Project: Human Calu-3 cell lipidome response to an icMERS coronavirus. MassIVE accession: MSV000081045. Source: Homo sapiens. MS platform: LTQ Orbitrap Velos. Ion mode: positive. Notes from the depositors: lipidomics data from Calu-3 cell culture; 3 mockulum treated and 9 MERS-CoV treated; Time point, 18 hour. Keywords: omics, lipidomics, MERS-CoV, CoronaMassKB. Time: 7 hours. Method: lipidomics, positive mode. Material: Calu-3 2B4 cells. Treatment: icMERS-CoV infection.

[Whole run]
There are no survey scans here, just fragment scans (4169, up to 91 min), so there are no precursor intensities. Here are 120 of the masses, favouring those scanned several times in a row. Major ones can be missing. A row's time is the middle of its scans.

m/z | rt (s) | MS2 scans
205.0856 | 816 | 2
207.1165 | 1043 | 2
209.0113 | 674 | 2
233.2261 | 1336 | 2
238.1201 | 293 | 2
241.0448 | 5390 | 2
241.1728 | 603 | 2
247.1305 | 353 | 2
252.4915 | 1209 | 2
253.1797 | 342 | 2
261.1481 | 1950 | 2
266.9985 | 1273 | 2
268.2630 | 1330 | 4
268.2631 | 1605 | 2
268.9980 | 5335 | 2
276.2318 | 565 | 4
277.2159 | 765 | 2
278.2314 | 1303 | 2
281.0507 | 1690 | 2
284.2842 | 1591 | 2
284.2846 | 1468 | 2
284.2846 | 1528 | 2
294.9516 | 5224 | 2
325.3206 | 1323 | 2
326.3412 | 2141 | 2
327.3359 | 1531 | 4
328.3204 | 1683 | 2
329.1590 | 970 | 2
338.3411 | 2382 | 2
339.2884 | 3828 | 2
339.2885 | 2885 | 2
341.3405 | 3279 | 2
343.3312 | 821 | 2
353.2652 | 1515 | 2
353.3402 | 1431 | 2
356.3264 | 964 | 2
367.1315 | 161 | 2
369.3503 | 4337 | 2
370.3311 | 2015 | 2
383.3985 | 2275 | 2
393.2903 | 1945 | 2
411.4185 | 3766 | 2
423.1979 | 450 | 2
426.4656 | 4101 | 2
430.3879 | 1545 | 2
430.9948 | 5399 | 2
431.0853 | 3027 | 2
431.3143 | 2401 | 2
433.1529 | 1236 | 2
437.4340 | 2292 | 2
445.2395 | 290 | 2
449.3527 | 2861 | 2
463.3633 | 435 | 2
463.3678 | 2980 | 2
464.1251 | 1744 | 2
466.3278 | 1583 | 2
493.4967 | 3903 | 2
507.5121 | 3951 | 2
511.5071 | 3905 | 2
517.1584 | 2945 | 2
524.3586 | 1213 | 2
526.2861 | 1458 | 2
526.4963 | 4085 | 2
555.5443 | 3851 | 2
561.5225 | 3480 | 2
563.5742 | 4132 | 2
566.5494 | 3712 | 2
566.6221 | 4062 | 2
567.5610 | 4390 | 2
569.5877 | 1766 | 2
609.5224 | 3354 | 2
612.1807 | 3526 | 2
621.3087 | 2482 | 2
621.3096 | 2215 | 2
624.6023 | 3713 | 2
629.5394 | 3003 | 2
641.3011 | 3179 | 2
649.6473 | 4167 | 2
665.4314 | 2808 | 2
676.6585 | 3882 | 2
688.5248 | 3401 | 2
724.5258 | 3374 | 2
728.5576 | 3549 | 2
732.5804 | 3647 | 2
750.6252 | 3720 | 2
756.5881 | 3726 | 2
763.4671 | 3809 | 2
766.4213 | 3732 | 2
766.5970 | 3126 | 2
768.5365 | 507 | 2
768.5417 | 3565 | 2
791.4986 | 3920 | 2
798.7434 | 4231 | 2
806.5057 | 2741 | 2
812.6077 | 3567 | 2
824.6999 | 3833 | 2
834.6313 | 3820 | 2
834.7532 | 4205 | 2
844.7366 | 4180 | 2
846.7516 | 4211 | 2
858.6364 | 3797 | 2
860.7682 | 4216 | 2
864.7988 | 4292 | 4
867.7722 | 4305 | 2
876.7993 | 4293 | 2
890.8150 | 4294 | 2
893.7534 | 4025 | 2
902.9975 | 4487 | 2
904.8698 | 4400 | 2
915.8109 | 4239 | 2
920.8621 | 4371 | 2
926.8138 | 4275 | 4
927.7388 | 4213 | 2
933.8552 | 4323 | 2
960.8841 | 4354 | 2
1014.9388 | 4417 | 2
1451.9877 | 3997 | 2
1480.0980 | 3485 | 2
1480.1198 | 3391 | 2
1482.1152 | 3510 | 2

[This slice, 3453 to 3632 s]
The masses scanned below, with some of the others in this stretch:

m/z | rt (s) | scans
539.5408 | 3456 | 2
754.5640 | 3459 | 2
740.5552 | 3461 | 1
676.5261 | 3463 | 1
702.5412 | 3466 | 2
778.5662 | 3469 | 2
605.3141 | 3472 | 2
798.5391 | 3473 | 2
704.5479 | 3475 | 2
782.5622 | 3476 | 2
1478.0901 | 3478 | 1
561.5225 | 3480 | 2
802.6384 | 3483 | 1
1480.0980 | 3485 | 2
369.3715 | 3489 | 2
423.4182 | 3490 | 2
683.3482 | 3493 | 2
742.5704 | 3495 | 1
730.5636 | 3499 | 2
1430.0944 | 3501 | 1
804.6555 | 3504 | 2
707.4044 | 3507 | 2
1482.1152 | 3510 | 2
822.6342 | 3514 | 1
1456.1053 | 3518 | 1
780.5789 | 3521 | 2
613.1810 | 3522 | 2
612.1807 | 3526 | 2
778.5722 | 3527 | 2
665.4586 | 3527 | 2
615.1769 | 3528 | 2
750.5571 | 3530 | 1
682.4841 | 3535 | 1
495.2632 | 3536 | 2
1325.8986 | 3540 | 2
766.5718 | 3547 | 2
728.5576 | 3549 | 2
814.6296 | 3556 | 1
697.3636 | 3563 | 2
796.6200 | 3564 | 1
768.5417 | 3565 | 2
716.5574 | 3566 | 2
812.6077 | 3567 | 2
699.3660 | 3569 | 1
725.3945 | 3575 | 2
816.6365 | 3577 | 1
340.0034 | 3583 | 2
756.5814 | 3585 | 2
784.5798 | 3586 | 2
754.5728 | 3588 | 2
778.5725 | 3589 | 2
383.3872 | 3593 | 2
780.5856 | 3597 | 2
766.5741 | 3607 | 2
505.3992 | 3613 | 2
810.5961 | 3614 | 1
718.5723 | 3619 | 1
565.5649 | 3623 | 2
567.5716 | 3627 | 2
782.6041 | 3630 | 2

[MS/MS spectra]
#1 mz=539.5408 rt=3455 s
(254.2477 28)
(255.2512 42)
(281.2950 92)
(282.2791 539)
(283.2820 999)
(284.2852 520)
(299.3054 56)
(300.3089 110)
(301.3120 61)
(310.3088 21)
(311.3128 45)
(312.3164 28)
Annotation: Tentative composition C34H69N2O2+. The selected precursor is its M+2 isotope peak.

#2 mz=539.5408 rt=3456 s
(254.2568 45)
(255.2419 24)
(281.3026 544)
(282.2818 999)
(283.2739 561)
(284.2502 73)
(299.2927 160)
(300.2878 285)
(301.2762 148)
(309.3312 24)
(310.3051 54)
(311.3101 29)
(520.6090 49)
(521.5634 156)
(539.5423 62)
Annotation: Tentative composition C34H69N2O2+. The selected precursor is its M+2 isotope peak.

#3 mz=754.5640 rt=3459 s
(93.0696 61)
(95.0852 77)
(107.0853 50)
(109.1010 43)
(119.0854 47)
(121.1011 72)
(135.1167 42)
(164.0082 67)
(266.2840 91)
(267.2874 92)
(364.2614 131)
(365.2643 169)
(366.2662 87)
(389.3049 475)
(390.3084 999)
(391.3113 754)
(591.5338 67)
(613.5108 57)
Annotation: Fragments with one fitting formula: 121.1011 C9H13+, 107.0853 C8H11+, 95.0852 C7H11+, 93.0696 C7H9+.

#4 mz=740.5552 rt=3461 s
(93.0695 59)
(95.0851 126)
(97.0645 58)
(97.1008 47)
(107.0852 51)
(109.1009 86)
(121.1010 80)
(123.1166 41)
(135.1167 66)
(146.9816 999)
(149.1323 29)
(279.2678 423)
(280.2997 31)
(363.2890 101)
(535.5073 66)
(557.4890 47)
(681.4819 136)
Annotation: Ion C40H80NNaO7P+, likely [M+Na]+ of C40H80NO7P; structure open. Likely class: Glycerophospholipids.
Peaks: 681.4819: C37H71NaO7P+; 557.4890: C35H66NaO3+; 363.2890: C23H39O3+; 279.2678: C19H35O+; 146.9816: C2H5NaO4P+; 135.1167: C10H15+; 123.1166: C9H15+; 121.1010: C9H13+; 109.1009: C8H13+; 107.0852: C8H11+; 97.1008: C7H13+; 97.0645: C6H9O+; 95.0851: C7H11+; 93.0695: C7H9+

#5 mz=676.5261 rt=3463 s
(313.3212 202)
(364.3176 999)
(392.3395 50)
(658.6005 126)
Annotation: Tentative composition C37H75NO7P+. A better scan would help confirm this.

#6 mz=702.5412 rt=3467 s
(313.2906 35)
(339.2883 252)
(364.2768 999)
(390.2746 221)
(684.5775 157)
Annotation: Ion C39H77NO7P+, likely [M+H]+ of C39H76NO7P; structure open. Likely class: Glycerophospholipids.
Peaks: 390.2746: C20H41NO4P+; 339.2883: C21H39O3+

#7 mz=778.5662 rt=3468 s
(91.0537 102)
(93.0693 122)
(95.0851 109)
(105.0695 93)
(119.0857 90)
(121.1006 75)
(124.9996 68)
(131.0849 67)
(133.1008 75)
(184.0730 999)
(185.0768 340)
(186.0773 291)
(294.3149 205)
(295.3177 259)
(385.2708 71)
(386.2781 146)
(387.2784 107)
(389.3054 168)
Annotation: Fragments with one fitting formula: 133.1008 C10H13+, 131.0849 C10H11+, 121.1006 C9H13+, 119.0857 C9H11+, 105.0695 C8H9+, 95.0851 C7H11+, 93.0693 C7H9+, 91.0537 C7H7+.

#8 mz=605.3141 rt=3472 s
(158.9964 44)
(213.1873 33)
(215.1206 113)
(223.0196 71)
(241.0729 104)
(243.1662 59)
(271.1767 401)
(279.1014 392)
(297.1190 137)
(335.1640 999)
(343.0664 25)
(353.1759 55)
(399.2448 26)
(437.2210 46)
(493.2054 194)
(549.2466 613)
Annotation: Ion formula C33H51O6P2+; adduct and structure open. A better scan would help confirm this.

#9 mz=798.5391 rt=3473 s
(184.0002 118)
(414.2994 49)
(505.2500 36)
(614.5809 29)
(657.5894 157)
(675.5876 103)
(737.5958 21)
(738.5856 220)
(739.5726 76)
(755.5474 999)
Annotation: Ion formula C45H78NNaO7P+; adduct and structure open. A better scan would help confirm this. Much of the strong signal is not assigned to this ion.

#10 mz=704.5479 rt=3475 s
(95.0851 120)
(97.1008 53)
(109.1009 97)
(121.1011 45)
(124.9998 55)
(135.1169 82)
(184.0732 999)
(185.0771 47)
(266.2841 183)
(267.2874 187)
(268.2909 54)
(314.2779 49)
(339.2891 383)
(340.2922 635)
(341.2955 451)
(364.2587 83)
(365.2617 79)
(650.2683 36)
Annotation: Fragments with one fitting formula: 135.1169 C10H15+, 109.1009 C8H13+, 97.1008 C7H13+, 95.0851 C7H11+.

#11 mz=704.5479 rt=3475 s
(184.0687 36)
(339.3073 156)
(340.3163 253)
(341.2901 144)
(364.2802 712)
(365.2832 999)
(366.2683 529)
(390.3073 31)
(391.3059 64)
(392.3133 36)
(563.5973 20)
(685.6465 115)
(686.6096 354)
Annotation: Tentative composition C39H77NO7P+. The selected precursor is its M+2 isotope peak.

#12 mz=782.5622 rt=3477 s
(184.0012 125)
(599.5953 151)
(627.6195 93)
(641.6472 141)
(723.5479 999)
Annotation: Ion formula C42H82NNaO8P+; adduct and structure open. A better scan would help confirm this.

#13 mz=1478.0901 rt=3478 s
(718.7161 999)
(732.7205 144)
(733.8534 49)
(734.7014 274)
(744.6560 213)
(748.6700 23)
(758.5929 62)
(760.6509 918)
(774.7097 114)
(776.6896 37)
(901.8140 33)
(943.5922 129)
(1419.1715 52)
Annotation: Tentative composition C82H156N2NaO14P2+. This ion alone may not settle the call. Much of the strong signal is not assigned to this ion.

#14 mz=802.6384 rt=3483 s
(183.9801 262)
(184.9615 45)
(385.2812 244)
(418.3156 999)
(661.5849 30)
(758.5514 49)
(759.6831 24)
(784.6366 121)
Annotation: A weak lead: HexCer 39:1;O4, C45H87NO10, [M+H]+.
Peaks: 418.3156: C22H44NO6+

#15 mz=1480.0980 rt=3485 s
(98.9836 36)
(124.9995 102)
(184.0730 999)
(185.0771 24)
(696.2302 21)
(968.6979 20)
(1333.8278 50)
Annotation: Tentative composition C84H157N2O14P2+.
Peaks: 184.0730: C5H15NO4P+; 124.9995: C2H6O4P+

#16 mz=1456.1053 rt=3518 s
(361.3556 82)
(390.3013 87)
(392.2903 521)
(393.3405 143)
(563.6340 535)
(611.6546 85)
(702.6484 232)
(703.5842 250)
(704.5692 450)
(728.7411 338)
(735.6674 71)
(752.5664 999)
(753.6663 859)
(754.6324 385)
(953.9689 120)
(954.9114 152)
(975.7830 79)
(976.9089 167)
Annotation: Ion formula C82H157N2O14P2+; adduct and structure open. This ion alone may not settle the call. Much of the strong signal is not assigned to this ion.

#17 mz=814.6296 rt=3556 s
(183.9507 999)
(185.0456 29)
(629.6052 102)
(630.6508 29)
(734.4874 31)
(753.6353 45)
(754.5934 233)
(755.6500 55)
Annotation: Tentative composition C46H89NO8P+. This ion alone may not settle the call. Much of the strong signal is not assigned to this ion.

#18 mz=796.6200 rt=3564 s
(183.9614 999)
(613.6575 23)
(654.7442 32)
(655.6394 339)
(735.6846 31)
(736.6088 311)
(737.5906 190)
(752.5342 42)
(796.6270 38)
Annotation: Tentative composition C46H87NO7P+. Much of the strong signal is not assigned to this ion.

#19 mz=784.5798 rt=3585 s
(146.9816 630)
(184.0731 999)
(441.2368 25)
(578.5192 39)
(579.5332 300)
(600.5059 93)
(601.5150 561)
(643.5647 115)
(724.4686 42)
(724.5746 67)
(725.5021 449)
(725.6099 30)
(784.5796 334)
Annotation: Tentative composition C42H84NNaO8P+. Likely class: Glycerophospholipids.
Peaks: 784.5796: precursor; 643.5647: C40H76NaO4+; 601.5150: C37H70NaO4+; 600.5059: C33H72NNaO4P+; 146.9816: C2H5NaO4P+

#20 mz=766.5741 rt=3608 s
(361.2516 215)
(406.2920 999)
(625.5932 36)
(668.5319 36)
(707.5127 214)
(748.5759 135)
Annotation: Tentative composition C44H81NO7P+. A better scan would help confirm this.

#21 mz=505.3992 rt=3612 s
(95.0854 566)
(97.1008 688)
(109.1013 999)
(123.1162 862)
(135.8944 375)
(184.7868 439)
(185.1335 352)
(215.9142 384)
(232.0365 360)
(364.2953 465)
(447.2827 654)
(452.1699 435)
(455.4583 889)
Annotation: Tentative composition C30H53N2O4+.

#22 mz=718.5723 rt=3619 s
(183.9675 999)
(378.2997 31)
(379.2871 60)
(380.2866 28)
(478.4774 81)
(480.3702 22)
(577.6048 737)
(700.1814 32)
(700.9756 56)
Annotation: Ion formula C40H81NO7P+; adduct and structure open. A better scan would help confirm this. Much of the strong signal is not assigned to this ion.

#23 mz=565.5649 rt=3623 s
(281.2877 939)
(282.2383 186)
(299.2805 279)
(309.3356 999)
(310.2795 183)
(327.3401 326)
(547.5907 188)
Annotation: Ion formula C36H73N2O2+; adduct and structure open. A better scan would help confirm this. Much of the strong signal is not assigned to this ion.

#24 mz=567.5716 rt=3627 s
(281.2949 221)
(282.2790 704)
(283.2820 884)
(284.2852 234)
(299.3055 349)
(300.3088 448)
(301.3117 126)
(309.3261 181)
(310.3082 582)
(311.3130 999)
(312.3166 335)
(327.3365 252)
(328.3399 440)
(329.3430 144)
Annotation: Ion formula C36H73N2O2+; adduct and structure open. The selected precursor is its M+2 isotope peak.

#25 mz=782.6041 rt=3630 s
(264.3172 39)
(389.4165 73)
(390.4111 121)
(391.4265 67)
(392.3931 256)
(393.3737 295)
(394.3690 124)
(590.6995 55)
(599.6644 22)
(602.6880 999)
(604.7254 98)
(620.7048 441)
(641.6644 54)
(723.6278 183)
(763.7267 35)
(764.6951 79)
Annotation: Tentative composition C45H85NO7P+. A better scan would help confirm this. Much of the strong signal is not assigned to this ion.

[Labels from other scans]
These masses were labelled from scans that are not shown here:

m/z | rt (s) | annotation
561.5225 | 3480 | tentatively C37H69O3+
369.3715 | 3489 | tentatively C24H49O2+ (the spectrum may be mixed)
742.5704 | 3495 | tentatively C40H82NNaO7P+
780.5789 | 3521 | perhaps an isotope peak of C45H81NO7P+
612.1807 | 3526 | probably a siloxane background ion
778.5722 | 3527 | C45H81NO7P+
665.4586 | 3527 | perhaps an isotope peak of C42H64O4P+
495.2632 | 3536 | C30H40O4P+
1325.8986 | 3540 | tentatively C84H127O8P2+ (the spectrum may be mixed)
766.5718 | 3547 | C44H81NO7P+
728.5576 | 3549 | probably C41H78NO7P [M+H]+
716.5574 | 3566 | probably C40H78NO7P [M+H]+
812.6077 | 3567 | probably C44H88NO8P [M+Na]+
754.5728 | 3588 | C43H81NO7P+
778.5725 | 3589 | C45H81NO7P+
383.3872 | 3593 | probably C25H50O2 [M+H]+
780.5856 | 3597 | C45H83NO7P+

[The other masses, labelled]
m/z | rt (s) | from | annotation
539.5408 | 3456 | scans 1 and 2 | perhaps an isotope peak of C34H69N2O2+
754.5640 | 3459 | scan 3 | unassigned
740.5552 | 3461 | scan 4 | probably C40H80NO7P [M+Na]+
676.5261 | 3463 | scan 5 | tentatively C37H75NO7P+
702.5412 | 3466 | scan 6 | probably C39H76NO7P [M+H]+
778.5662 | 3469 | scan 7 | unassigned
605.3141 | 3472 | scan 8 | probably C33H51O6P2+
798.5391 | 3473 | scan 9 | probably C45H78NNaO7P+ (the spectrum may be mixed)
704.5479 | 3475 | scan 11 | perhaps an isotope peak of C39H77NO7P+
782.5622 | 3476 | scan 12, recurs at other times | probably C42H82NNaO8P+ (perhaps background, or a peak's tail)
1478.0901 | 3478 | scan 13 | tentatively C82H156N2NaO14P2+ (the spectrum may be mixed)
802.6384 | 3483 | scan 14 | tentatively HexCer 39:1;O4, C45H87NO10 [M+H]+
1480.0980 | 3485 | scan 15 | tentatively C84H157N2O14P2+
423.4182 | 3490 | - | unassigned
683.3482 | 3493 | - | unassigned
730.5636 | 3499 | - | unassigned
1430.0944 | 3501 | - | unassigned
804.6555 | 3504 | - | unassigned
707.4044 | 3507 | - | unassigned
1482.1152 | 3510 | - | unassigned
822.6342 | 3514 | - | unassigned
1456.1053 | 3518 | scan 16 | probably C82H157N2O14P2+ (the spectrum may be mixed)
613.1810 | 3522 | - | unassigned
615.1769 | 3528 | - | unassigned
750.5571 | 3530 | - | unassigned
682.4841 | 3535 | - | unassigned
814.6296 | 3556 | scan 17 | tentatively C46H89NO8P+ (the spectrum may be mixed)
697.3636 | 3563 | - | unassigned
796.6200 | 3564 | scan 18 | tentatively C46H87NO7P+ (the spectrum may be mixed)
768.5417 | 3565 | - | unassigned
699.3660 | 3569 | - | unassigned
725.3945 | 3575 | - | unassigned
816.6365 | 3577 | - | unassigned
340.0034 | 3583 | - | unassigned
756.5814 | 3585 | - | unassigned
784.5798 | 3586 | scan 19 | tentatively C42H84NNaO8P+
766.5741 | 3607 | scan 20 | tentatively C44H81NO7P+
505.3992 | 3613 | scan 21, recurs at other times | tentatively C30H53N2O4+ (perhaps background, or a peak's tail)
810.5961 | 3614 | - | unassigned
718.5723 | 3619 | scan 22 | probably C40H81NO7P+ (the spectrum may be mixed)
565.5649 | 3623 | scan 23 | probably C36H73N2O2+ (the spectrum may be mixed)
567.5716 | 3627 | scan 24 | perhaps an isotope peak of C36H73N2O2+
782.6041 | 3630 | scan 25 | tentatively C45H85NO7P+ (the spectrum may be mixed)